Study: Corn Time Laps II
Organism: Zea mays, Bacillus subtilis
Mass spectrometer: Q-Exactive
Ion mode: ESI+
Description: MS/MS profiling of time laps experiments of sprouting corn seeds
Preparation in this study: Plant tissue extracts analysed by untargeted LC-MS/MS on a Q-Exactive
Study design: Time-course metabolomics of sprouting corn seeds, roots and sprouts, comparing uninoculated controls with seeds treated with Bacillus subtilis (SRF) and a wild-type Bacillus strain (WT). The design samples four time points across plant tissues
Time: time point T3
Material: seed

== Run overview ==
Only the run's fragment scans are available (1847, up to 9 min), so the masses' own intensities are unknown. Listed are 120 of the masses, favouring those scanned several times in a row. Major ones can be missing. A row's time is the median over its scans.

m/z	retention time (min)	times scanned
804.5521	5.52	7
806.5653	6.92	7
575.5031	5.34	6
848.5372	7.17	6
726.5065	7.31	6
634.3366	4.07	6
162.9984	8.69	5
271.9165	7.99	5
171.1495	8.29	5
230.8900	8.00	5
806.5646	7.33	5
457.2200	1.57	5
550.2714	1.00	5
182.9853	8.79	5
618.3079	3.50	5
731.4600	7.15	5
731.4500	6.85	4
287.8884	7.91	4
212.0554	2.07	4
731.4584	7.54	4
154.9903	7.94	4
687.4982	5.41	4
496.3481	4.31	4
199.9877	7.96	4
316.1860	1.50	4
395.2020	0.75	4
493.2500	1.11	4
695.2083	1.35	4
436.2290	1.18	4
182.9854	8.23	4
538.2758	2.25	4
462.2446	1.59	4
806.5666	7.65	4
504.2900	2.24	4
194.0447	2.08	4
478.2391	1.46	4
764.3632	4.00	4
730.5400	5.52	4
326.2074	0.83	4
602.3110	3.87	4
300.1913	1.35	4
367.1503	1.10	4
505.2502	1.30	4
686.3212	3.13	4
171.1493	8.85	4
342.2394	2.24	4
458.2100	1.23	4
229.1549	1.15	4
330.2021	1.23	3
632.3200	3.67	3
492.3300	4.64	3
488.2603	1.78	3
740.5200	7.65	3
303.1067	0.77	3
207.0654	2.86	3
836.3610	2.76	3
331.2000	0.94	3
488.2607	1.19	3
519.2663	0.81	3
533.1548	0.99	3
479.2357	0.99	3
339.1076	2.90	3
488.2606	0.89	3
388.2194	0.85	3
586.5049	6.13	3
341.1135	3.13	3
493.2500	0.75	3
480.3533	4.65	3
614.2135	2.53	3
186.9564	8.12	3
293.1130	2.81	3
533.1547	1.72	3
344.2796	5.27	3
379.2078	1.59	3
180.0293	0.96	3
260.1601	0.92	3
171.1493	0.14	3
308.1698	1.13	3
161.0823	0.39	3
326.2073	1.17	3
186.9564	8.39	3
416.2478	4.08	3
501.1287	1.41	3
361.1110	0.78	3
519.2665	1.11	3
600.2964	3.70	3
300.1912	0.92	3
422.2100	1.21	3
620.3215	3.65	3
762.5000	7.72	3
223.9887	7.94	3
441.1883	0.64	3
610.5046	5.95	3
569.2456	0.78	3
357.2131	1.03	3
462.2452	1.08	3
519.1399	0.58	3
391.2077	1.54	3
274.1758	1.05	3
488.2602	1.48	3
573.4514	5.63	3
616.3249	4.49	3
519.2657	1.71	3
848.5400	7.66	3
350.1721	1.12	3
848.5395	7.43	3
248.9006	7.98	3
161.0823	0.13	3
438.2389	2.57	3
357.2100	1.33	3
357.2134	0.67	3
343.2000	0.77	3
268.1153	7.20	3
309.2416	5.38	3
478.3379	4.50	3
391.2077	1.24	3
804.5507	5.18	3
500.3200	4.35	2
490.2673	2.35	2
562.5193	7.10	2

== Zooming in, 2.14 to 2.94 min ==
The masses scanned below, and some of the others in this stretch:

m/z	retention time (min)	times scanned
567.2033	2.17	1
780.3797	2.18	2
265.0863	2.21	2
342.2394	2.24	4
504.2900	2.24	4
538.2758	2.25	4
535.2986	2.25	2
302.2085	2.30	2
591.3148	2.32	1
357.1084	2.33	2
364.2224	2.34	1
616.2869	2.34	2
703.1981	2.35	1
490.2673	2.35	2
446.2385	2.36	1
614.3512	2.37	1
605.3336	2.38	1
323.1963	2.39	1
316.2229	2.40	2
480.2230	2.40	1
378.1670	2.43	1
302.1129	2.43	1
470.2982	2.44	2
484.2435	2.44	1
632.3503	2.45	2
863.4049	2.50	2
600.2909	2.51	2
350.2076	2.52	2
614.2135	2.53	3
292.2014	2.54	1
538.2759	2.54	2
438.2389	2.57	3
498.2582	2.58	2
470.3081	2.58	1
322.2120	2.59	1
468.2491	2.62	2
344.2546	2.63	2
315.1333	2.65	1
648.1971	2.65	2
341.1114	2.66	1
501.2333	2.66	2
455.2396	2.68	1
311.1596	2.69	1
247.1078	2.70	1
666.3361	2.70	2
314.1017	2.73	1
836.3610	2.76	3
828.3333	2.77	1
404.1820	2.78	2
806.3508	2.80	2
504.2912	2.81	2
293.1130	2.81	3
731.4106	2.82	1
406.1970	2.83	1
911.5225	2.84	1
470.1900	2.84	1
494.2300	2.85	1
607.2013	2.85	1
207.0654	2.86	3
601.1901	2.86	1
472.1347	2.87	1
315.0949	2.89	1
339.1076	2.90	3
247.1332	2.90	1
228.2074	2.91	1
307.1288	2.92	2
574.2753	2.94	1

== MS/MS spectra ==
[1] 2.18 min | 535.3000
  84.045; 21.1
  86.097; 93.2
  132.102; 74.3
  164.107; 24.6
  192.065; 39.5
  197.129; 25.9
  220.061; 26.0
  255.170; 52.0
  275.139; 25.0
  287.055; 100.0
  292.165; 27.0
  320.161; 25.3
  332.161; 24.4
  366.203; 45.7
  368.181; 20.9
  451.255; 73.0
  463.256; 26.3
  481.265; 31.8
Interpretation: Fragments with one fitting formula: 132.102 C6H14NO2+, 86.097 C5H12N+, 84.045 C4H6NO+. Possible markers: 86.097 (leucine or isoleucine immonium), 84.045 (glutamate or glutamine fragment).

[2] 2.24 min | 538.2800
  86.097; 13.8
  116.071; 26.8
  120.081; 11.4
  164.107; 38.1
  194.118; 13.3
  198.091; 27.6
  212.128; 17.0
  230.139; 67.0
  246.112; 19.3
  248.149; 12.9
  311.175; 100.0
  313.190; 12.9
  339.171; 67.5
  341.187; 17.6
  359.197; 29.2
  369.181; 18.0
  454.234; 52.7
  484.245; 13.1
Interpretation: Ion formula probably C26H45NNaO7S+. The call may need more than this one scan. Estimated probability 0.53.
Assigned peaks: 313.190 C16H27NO5+•; 248.149 C11H22NO5+; 230.139 C11H20NO4+; 212.128 C11H18NO3+; 194.118 C11H16NO2+; 164.107 C10H14NO+; 120.081 C8H10N+; 116.071 C5H10NO2+; 86.097 C5H12N+

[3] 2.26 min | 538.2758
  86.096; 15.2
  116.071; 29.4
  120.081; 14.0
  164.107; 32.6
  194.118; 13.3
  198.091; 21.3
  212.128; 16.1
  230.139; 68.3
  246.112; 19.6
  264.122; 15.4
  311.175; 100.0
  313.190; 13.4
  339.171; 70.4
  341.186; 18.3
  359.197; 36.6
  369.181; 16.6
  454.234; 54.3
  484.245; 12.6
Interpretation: Likely formula C26H39N3O9 ([M+H]+, ion C26H40N3O9+). Estimated probability 0.76.
Structure candidates for C26H39N3O9 [M+H]+, most likely first: CC(C)CC(NCC(=O)C(O)C(O)C(O)CO)C(=O)NC(Cc1ccccc1)C(=O)N1CCCC1C(=O)O (in silico), p=0.10; not listed, p=0.90
Assigned peaks: 484.245 C26H34N3O6+ (loss of 3 H2O); 454.234 C25H32N3O5+; 359.197 C20H27N2O4+ (loss of C6H13NO5); 341.186 C20H25N2O3+ (loss of C6H15NO6); 313.190 C19H25N2O2+; 311.175 C19H23N2O2+; 264.122 C14H18NO4+; 246.112 C14H16NO3+; 230.139 C11H20NO4+; 212.128 C11H18NO3+; 198.091 C13H12NO+; 194.118 C11H16NO2+; 164.107 C10H14NO+; 120.081 C8H10N+; 116.071 C5H10NO2+; 86.096 C5H12N+

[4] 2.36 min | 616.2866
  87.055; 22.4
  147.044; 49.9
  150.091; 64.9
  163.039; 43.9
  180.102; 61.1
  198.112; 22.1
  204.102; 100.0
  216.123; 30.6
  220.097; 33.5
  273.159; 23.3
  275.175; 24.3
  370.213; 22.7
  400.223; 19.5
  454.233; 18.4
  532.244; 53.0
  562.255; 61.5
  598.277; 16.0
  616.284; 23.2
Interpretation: Likely formula C31H41N3O10 ([M+H]+, ion C31H42N3O10+). Estimated probability 0.92.
Structure candidates for C31H41N3O10 [M+H]+, most likely first: O=C(C=Cc1ccc(O)cc1)NCCCN(CCCCNCC(=O)C(O)C(O)C(O)CO)C(=O)C=Cc1ccc(O)c(O)c1 (in silico), p=0.12; not listed, p=0.88
Assigned peaks: 616.284 precursor; 598.277 C31H40N3O9+ (loss of H2O); 562.255 C31H36N3O7+ (loss of 3 H2O); 532.244 C30H34N3O6+; 454.233 C25H32N3O5+ (loss of C6H10O5); 400.223 C22H30N3O4+; 370.213 C21H28N3O3+; 275.175 C16H23N2O2+; 273.159 C16H21N2O2+; 220.097 C12H14NO3+; 216.123 C10H18NO4+; 204.102 C12H14NO2+; 198.112 C10H16NO3+; 180.102 C10H14NO2+; 163.039 C9H7O3+; 150.091 C9H12NO+; 147.044 C9H7O2+; 87.055 C3H7N2O+

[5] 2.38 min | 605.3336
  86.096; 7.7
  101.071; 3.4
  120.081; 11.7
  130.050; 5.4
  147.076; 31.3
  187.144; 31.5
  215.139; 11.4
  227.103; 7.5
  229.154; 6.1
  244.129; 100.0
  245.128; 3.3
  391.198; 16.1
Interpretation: Likely formula C29H44N6O8 ([M+H]+, ion C29H45N6O8+). Estimated probability 0.97.
Assigned peaks: 391.198 C19H27N4O5+; 244.129 C10H18N3O4+; 215.139 C10H19N2O3+; 187.144 C9H19N2O2+; 147.076 C5H11N2O3+; 130.050 C5H8NO3+; 120.081 C8H10N+; 86.096 C5H12N+

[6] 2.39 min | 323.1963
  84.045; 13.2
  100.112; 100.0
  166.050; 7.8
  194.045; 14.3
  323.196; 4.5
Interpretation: Ion formula probably C17H27N2O4+. Estimated probability 0.51.
Assigned peaks: 323.196 precursor; 194.045 C9H8NO4+ (loss of C8H19N); 166.050 C8H8NO3+ (loss of C9H19NO); 100.112 C6H14N+; 84.045 C4H6NO+

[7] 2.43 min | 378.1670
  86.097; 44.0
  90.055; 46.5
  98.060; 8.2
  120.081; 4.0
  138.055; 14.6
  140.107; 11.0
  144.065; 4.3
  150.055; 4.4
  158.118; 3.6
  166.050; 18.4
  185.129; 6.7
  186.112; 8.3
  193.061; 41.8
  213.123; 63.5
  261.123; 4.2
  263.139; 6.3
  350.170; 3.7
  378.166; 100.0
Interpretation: Ion formula probably C18H24N3O6+. Estimated probability 0.69.
Assigned peaks: 378.166 precursor; 350.170 C17H24N3O5+ (loss of CO); 263.139 C14H19N2O3+ (loss of C4H5NO3); 261.123 C14H17N2O3+ (loss of C4H7NO3); 213.123 C10H17N2O3+ (loss of C8H7NO3); 193.061 C9H9N2O3+ (loss of C9H15NO3); 186.112 C9H16NO3+ (loss of C9H8N2O3); 185.129 C9H17N2O2+ (loss of C9H7NO4); 166.050 C8H8NO3+; 158.118 C8H16NO2+; 150.055 C8H8NO2+; 144.065 C6H10NO3+; 140.107 C8H14NO+; 138.055 C7H8NO2+; 120.081 C8H10N+; 98.060 C5H8NO+; 90.055 C3H8NO2+; 86.097 C5H12N+

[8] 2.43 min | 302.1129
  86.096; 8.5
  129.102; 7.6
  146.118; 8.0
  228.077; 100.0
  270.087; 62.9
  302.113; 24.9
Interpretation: Mass differences fit CH4O to 270.087. Candidate ion formulas, none certain: C15H16N3O4+, score 0.88. If right, neutral C15H15N3O4, [M+H]+. Under C15H16N3O4+: assigned ions: 270.087 C14H12N3O3+, 228.077 C12H10N3O2+.

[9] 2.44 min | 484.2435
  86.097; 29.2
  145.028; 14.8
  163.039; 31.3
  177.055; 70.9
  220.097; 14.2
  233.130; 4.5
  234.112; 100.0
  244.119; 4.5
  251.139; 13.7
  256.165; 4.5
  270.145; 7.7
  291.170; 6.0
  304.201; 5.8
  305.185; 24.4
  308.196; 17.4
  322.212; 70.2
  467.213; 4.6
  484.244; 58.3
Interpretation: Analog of Coumaroyl,Caffeoyl-spermidine (O=C(C=Cc1ccc(O)c(O)c1)NCCCCNCCCNC(=O)C=Cc1ccc(O)cc1); mass difference +30.0106, +CH2O. 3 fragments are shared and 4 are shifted. Formula C26H33N3O6, [M+H]+. Treat the relationship as a lead only.
Assigned peaks: 484.244 precursor; 322.212 C17H28N3O3+ (loss of C9H6O3); 308.196 C16H26N3O3+ (loss of C10H8O3); 305.185 C17H25N2O3+ (loss of C9H9NO3); 234.112 C13H16NO3+; 220.097 C12H14NO3+; 177.055 C10H9O3+; 163.039 C9H7O3+

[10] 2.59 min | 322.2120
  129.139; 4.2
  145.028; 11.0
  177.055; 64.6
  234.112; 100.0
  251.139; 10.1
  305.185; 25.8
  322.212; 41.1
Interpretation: The ion is C17H28N3O3+. Estimated probability 0.99. Likely class: Phenols.
Assigned peaks: 322.212 precursor; 305.185 C17H25N2O3+ (loss of NH3); 251.139 C13H19N2O3+ (loss of C4H9N); 234.112 C13H16NO3+ (loss of C4H12N2); 177.055 C10H9O3+ (loss of C7H19N3); 145.028 C9H5O2+; 129.139 C7H17N2+ (loss of C10H11NO3)

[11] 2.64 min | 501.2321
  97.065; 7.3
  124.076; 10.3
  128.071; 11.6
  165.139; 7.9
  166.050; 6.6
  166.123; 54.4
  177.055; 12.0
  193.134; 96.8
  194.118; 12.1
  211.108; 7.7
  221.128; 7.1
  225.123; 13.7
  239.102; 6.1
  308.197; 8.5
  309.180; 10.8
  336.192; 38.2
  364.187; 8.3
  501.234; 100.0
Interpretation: Fragments with one fitting formula: 166.123 C10H16NO+, 165.139 C10H17N2+, 128.071 C6H10NO2+, 124.076 C7H10NO+, 97.065 C6H9O+.

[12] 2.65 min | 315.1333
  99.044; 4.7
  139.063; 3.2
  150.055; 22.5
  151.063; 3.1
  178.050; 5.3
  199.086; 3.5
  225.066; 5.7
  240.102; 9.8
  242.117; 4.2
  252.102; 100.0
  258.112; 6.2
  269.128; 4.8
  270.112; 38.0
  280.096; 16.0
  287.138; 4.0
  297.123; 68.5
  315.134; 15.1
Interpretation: Likely formula C17H18N2O4 ([M+H]+, ion C17H19N2O4+). Estimated probability 0.74.
Assigned peaks: 315.134 precursor; 297.123 C17H17N2O3+ (loss of H2O); 280.096 C17H14NO3+ (loss of H2O + NH3); 270.112 C16H16NO3+ (loss of CH3NO); 269.128 C16H17N2O2+ (loss of CH2O2); 258.112 C15H16NO3+ (loss of C2H3NO); 252.102 C16H14NO2+ (loss of CH5NO2); 242.117 C15H16NO2+ (loss of C2H3NO2); 240.102 C15H14NO2+ (loss of C2H5NO2); 225.066 C13H9N2O2+ (loss of C4H10O2); 178.050 C9H8NO3+ (loss of C8H11NO); 150.055 C8H8NO2+ (loss of C9H11NO2); 99.044 C5H7O2+

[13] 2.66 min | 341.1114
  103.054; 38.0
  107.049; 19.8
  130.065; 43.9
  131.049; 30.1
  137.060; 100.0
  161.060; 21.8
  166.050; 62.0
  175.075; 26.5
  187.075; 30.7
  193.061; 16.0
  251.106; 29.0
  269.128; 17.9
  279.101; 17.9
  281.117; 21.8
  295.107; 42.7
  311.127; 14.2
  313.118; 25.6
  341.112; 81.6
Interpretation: Mass differences fit CO to 313.118, CH2O2 to 295.107. Fragments with one fitting formula: 130.065 C9H8N+, 103.054 C8H7+. Possible markers: 130.065 (indole methylene). Candidate ion formulas, none certain: C18H17N2O5+, score 0.31.

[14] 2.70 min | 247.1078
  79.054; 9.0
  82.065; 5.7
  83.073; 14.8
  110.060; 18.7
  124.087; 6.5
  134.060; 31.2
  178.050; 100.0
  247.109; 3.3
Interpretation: Ion formula probably C13H15N2O3+. Estimated probability 0.57.
Structure candidates for C13H14N2O3 [M+H]+, most likely first: COc1cc2c(cc1O)N=CC1CCCN1C2=O, p=0.10; COc1ccc2c(c1)C(=O)N1CCCC1C(=O)N2, p=0.05; not listed, p=0.85
Assigned peaks: 247.109 precursor; 178.050 C9H8NO3+ (loss of C4H7N); 134.060 C8H8NO+ (loss of C5H7NO2); 110.060 C6H8NO+ (loss of C7H7NO2); 82.065 C5H8N+ (loss of C8H7NO3); 79.054 C6H7+ (loss of C7H8N2O3)

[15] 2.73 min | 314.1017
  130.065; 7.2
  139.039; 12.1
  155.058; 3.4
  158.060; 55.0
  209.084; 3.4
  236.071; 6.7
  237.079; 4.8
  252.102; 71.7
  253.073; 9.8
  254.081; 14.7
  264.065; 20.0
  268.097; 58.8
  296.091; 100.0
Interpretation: Likely formula C17H15NO5 ([M+H]+, ion C17H16NO5+). Estimated probability 0.89.
Assigned peaks: 296.091 C17H14NO4+ (loss of H2O); 268.097 C16H14NO3+ (loss of CH2O2); 264.065 C16H10NO3+; 254.081 C15H12NO3+ (loss of C2H4O2); 252.102 C16H14NO2+ (loss of CH2O3); 236.071 C15H10NO2+ (loss of C2H6O3); 158.060 C10H8NO+ (loss of C7H8O4); 139.039 C7H7O3+ (loss of C10H9NO2); 130.065 C9H8N+ (loss of C8H8O5)

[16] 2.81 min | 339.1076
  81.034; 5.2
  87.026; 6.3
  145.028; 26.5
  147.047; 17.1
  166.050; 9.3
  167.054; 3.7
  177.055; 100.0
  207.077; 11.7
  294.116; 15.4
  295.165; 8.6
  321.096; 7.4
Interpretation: The ion is C16H19O8+. Estimated probability 0.99. Likely class: Cinnamic acids and derivatives.
Assigned peaks: 321.096 C16H17O7+ (loss of H2O); 177.055 C10H9O3+ (loss of C6H10O5); 145.028 C9H5O2+ (loss of C7H14O6); 81.034 C5H5O+

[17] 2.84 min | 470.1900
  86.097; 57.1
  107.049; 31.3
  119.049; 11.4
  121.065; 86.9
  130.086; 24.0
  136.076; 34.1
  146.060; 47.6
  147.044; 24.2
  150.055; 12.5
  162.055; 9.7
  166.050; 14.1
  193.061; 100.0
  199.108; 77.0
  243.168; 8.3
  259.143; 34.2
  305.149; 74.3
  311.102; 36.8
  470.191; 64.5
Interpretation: Fragments with one fitting formula: 121.065 C8H9O+, 107.049 C7H7O+, 86.097 C5H12N+. Possible markers: 86.097 (leucine or isoleucine immonium). Candidate ion formulas, none certain: C24H28N3O7+, score 0.08.

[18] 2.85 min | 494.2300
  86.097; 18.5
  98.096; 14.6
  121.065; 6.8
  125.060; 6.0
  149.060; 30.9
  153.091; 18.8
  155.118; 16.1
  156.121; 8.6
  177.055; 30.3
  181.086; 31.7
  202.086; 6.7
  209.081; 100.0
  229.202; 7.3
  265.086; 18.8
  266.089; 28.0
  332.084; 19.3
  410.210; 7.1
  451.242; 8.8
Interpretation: Fragments with one fitting formula: 125.060 C7H9O2+, 98.096 C6H12N+, 86.097 C5H12N+. Possible markers: 86.097 (leucine or isoleucine immonium).

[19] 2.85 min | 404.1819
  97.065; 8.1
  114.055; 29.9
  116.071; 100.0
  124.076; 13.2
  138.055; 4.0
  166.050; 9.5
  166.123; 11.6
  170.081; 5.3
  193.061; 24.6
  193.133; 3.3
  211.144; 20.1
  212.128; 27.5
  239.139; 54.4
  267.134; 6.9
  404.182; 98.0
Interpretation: Candidate ion formulas, none certain: C20H26N3O6+, score 0.59. If right, neutral C20H25N3O6, [M+H]+. Under C20H26N3O6+: peaks explained: 267.134 C13H19N2O4+, 239.139 C12H19N2O3+, 212.128 C11H18NO3+, 211.144 C11H19N2O2+, 193.061 C9H9N2O3+, 170.081 C8H12NO3+, 166.123 C10H16NO+, 166.050 C8H8NO3+, 138.055 C7H8NO2+, 124.076 C7H10NO+, 116.071 C5H10NO2+, 114.055 C5H8NO2+, 97.065 C6H9O+.

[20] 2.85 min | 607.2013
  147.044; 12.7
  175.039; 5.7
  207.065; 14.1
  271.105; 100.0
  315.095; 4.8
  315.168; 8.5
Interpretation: Candidate ion formulas, none certain: C23H36N4O13P+, score 0.09.

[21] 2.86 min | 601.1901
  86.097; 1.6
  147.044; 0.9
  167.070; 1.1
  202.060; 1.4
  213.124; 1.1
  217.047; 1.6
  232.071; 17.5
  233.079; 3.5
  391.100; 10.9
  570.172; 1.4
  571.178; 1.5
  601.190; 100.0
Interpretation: Likely formula C28H34O13 ([M+Na]+, ion C28H34NaO13+). Estimated probability 0.97.
Structure candidates for C28H34O13 [M+Na]+, most likely first: COc1cc(C=CC(=O)OCC2OC(Oc3c(OC)cc(C=CCO)cc3OC)C(O)C(O)C2O)cc(OC)c1O (in silico), p=0.18; not listed, p=0.82
Assigned peaks: 601.190 precursor; 571.178 C27H32NaO12+ (loss of CH2O); 233.079 C11H14NaO4+; 232.071 C11H13NaO4+•; 217.047 C10H10NaO4+; 167.070 C9H11O3+; 147.044 C9H7O2+

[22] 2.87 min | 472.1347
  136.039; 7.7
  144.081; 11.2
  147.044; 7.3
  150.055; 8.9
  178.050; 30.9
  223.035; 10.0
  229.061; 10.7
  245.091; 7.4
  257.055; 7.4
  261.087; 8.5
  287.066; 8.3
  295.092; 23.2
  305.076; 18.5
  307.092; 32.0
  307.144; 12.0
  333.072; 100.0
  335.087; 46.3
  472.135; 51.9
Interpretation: Fragments with one fitting formula: 144.081 C10H10N+. Candidate ion formulas, none certain: C22H22N3O9+, score 0.14.

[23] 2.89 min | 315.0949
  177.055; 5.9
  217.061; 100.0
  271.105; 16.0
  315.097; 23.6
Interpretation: Mass differences fit CO2 to 271.105. Candidate ion formulas, none certain: C14H14F3N2O3+, score 0.15; C14H16N2NaO5+, score 0.09.

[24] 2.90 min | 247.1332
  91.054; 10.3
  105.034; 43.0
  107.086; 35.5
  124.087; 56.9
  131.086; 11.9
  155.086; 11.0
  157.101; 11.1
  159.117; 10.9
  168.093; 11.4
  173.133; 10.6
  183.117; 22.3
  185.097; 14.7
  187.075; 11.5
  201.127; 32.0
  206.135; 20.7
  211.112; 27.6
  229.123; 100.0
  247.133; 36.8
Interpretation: The ion is C15H19O3+. Estimated probability 1.00.
Assigned peaks: 247.133 precursor; 229.123 C15H17O2+ (loss of H2O); 211.112 C15H15O+ (loss of 2 H2O); 201.127 C14H17O+ (loss of CH2O2); 187.075 C12H11O2+ (loss of C3H8O); 185.097 C13H13O+ (loss of C2H6O2); 183.117 C14H15+ (loss of CH2O2 + H2O); 173.133 C13H17+ (loss of C2H2O3); 168.093 C13H12+•; 159.117 C12H15+ (loss of C3H4O3); 157.101 C12H13+ (loss of C3H6O3); 155.086 C12H11+ (loss of C3H8O3); 131.086 C10H11+ (loss of C5H8O3); 107.086 C8H11+ (loss of C7H8O3); 105.034 C7H5O+ (loss of C8H14O2); 91.054 C7H7+ (loss of C8H12O3)

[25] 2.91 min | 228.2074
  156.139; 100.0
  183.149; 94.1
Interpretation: Ion formula probably C12H26N3O+. Estimated probability 0.85.
Assigned peaks: 183.149 C10H19N2O+ (loss of C2H7N); 156.139 C9H18NO+ (loss of C3H8N2)

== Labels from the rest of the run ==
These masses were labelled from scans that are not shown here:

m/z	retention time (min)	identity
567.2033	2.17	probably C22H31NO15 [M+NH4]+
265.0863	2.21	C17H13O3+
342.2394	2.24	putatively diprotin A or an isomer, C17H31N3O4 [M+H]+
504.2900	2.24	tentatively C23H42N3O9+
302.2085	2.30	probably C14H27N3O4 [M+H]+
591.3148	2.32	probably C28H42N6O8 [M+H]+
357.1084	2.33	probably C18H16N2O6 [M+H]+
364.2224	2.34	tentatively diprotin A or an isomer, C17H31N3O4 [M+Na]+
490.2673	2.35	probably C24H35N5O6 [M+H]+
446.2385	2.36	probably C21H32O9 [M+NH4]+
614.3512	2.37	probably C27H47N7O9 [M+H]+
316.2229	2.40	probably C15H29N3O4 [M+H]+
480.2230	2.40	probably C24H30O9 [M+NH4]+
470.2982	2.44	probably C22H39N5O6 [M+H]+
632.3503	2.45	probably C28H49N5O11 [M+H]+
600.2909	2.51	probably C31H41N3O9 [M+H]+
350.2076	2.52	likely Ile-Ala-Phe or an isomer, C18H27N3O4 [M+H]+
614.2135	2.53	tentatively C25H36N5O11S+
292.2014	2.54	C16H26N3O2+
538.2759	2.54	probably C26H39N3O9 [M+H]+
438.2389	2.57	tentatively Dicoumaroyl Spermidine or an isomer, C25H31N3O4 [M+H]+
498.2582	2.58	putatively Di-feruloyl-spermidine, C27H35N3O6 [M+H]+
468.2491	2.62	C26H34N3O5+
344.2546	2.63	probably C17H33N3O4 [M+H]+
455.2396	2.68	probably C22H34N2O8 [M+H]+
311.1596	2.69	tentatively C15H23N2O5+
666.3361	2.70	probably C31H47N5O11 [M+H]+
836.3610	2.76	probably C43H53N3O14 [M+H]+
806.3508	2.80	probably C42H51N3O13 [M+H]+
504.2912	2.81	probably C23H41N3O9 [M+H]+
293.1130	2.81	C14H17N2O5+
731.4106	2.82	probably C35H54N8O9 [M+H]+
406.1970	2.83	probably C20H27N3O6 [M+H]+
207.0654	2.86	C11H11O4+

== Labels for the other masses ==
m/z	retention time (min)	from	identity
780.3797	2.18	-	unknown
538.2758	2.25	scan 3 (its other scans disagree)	probably C26H39N3O9 [M+H]+
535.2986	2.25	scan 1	unknown
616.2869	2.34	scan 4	probably C31H41N3O10 [M+H]+
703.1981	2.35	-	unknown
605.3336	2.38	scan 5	probably C29H44N6O8 [M+H]+
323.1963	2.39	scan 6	tentatively C17H27N2O4+
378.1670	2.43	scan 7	tentatively C18H24N3O6+
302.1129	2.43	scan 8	unknown
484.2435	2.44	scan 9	probably C26H33N3O6 [M+H]+
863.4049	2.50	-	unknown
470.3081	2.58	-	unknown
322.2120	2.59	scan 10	C17H28N3O3+
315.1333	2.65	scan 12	probably C17H18N2O4 [M+H]+
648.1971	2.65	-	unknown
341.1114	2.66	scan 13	unknown
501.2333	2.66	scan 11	unknown
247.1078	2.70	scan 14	tentatively C13H15N2O3+
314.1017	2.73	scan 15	probably C17H15NO5 [M+H]+
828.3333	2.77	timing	probably [M+Na]+ of the molecule that gives 806.3508 (C42H51N3O13)
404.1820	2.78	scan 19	unknown
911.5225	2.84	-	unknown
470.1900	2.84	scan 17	unknown
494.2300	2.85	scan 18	unknown
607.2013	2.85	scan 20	unknown
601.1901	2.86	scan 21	probably C28H34O13 [M+Na]+
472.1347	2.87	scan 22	unknown
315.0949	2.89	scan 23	unknown
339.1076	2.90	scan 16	C16H19O8+
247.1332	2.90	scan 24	C15H19O3+
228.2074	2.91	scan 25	tentatively C12H26N3O+
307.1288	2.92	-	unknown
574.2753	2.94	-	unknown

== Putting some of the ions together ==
- At 2.80 min, 2 masses probably come from one molecule, C42H51N3O13: 806.3508 [M+H]+ and 828.3333 [M+Na]+.